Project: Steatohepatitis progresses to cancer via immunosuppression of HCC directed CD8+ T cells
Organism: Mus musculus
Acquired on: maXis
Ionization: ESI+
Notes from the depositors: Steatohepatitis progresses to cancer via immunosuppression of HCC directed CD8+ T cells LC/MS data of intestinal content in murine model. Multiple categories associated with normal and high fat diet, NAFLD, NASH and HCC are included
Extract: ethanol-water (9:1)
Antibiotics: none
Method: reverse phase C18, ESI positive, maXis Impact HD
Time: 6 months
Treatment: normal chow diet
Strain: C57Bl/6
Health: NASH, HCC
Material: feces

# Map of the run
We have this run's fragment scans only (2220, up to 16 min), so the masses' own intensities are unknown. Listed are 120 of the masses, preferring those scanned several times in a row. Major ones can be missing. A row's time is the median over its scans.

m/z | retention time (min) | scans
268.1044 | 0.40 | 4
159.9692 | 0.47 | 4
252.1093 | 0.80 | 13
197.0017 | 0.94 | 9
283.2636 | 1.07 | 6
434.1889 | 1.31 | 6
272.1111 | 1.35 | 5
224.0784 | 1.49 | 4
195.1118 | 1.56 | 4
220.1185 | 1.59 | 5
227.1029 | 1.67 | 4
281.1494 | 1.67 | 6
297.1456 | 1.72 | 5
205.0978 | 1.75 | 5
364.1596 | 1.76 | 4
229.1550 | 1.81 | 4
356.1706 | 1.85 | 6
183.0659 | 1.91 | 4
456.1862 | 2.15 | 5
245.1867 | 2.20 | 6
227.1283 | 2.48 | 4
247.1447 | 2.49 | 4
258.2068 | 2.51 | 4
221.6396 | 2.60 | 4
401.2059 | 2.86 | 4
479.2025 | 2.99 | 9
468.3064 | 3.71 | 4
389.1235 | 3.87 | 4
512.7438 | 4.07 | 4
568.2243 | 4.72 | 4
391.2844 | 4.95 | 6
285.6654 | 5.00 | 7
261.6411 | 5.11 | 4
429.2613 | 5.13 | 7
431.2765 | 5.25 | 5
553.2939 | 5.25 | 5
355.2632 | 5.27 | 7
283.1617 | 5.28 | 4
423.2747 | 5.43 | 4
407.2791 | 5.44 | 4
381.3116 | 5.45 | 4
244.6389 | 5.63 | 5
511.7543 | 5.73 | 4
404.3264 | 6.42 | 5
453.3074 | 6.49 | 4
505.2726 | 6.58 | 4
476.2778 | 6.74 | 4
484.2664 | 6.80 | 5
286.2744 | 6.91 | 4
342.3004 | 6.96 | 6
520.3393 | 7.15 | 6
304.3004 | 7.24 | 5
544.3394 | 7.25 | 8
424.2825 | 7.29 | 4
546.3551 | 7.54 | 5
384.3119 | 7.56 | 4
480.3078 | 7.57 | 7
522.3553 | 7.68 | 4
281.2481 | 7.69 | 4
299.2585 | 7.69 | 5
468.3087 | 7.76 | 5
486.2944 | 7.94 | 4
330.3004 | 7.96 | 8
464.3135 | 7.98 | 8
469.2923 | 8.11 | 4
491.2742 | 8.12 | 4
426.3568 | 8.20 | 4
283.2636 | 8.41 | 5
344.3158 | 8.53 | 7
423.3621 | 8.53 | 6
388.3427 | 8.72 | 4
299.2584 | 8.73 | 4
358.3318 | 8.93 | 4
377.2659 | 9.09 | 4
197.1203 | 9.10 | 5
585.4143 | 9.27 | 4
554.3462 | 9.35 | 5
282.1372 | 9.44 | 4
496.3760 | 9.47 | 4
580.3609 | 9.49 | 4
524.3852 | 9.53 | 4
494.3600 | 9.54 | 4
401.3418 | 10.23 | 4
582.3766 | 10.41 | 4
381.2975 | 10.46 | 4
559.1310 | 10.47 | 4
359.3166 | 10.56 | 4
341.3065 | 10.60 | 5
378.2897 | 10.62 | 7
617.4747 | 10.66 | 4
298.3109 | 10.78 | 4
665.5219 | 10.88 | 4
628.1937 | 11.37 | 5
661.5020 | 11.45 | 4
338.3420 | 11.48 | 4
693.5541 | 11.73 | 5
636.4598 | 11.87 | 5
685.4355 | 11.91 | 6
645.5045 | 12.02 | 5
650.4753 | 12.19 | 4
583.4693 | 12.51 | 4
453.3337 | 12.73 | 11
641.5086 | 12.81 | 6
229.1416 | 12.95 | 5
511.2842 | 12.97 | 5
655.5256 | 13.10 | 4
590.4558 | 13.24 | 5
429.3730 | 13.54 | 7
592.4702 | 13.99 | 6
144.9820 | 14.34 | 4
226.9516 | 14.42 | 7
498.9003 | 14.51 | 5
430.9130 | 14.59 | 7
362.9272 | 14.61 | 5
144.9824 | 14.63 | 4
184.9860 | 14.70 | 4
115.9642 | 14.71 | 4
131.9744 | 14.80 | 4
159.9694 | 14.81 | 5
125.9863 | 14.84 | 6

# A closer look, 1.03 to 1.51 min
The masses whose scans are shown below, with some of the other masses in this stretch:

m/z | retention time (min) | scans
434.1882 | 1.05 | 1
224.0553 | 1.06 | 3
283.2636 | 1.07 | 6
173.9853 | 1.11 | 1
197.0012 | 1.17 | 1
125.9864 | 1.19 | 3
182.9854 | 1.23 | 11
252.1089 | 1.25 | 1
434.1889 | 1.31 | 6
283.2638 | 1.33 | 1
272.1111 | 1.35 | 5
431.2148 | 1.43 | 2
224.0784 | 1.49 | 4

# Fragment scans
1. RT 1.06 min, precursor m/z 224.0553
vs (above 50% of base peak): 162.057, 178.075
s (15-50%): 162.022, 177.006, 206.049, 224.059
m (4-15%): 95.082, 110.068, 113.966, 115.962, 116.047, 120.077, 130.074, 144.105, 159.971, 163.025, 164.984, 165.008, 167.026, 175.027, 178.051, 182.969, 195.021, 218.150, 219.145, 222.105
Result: Ion formula C10H10NO5+; adduct and structure open. This scan alone may not settle the call. Some main peaks are unassigned, so the spectrum may be mixed.

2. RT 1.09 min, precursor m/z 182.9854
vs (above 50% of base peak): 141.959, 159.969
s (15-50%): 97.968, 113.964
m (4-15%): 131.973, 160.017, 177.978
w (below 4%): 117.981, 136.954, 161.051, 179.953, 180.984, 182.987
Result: Reads as inorganic or metal-containing ion. Estimated probability 0.80.

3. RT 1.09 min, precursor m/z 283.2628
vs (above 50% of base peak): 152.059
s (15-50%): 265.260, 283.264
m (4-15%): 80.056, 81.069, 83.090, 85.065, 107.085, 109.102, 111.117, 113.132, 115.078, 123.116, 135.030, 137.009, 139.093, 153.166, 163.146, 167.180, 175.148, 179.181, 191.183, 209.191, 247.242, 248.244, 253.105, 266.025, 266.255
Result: Ion formula probably C18H35O2+. This scan alone may not settle the call. Some main peaks are unassigned, so the spectrum may be mixed.

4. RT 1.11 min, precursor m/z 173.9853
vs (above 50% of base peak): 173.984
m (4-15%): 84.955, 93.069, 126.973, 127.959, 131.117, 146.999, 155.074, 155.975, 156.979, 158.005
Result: Ion formula probably C3H3ClFN3NaO+. This scan alone may not settle the call.

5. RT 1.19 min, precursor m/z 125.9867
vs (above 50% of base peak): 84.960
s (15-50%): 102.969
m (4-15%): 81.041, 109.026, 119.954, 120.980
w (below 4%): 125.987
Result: Likely calcium adduct ion: CaC3H4NO2+. Estimated probability 0.65.

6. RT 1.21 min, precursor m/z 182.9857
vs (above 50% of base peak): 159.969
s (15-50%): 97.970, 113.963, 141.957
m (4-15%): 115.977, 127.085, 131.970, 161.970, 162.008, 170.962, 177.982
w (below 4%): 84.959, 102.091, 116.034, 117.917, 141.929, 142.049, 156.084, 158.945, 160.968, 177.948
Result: Reads as inorganic or metal-containing ion. Estimated probability 0.80.

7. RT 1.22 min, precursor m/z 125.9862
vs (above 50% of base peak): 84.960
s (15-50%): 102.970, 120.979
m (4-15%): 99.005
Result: Likely calcium adduct ion: CaC3H4NO2+. Estimated probability 0.89.

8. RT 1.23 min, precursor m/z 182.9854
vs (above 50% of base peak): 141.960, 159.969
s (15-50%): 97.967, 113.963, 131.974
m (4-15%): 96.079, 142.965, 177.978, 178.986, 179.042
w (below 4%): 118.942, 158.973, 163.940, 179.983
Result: Reads as inorganic or metal-containing ion. Estimated probability 0.80.

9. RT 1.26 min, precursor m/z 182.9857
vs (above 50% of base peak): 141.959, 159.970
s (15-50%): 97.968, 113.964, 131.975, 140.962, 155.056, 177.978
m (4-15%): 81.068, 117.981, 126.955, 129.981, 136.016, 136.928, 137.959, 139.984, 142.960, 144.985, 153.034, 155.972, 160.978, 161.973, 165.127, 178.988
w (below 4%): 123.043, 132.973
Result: Reads as inorganic or metal-containing ion. Estimated probability 0.80.

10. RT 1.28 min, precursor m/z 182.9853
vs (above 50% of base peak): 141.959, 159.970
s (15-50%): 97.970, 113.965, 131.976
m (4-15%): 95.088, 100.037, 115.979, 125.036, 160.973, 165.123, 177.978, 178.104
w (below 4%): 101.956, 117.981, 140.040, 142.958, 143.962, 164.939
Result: Reads as inorganic or metal-containing ion. Estimated probability 0.80.

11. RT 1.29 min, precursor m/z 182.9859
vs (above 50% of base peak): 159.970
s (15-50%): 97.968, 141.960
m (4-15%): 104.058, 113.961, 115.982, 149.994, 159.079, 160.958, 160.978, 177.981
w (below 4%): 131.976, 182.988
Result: Reads as inorganic or metal-containing ion. Estimated probability 0.80.

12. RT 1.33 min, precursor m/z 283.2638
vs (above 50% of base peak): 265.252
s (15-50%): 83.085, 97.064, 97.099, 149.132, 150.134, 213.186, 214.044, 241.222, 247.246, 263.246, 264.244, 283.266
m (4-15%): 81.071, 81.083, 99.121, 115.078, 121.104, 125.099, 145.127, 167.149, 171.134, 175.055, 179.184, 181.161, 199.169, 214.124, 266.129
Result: Ion formula C18H35O2+; adduct and structure open.

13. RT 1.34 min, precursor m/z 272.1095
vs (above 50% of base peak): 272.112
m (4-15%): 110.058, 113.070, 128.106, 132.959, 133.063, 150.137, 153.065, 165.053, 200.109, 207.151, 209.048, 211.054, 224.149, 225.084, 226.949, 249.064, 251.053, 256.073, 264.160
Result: Ion formula probably C10H19NNaO6+. This ion alone may not settle the call.

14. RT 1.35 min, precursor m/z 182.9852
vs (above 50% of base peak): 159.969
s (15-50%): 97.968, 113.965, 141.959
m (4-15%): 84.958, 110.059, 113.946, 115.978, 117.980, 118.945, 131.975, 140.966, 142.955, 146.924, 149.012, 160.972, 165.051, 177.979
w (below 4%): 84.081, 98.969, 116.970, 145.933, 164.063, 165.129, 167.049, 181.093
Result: Reads as inorganic or metal-containing ion. Estimated probability 0.80.

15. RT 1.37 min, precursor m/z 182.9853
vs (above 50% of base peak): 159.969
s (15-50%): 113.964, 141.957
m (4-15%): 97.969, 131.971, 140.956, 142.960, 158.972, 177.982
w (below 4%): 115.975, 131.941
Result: Reads as inorganic or metal-containing ion. Estimated probability 0.80.

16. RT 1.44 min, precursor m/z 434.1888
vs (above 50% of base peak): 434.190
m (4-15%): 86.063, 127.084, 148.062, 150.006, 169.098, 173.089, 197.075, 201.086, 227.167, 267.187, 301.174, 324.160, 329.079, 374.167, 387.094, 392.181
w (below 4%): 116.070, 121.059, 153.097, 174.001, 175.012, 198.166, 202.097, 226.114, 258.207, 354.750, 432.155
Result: Mass differences fit C2H2O to 392.181, C2H4O2 to 374.167. Low-mass fragments fit 116.070 C5H10NO2+. No confident formula. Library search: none.

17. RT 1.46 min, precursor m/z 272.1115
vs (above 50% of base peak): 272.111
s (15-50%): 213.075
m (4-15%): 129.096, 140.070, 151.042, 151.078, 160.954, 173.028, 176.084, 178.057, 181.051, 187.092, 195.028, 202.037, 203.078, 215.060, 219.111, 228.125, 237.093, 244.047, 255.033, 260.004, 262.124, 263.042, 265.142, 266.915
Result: Ion formula probably C10H19NNaO6+. This ion alone may not settle the call.

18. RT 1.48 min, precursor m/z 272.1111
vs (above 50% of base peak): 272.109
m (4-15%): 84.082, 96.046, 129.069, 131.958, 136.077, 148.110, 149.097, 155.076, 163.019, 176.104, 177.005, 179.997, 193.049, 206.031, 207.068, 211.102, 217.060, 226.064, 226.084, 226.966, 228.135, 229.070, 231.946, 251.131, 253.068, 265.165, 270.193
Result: Ion formula probably C10H19NNaO6+. This ion alone may not settle the call.

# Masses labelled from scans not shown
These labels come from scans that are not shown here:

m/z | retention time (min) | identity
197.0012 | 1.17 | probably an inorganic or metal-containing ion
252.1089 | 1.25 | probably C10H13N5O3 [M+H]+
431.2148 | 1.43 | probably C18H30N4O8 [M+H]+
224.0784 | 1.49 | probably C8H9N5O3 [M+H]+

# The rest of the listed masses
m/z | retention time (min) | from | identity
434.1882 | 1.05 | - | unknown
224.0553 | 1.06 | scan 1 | probably C10H10NO5+ (the spectrum may be mixed)
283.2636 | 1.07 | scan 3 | tentatively C18H35O2+ (the spectrum may be mixed)
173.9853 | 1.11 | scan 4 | tentatively C3H3ClFN3NaO+
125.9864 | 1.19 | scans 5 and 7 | probably a calcium adduct ion
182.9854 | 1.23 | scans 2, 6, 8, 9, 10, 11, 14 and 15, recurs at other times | probably an inorganic or metal-containing ion (perhaps background, or a peak's tail)
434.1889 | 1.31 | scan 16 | unknown
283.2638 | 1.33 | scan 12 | probably C18H35O2+
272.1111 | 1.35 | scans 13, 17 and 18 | tentatively C10H19NNaO6+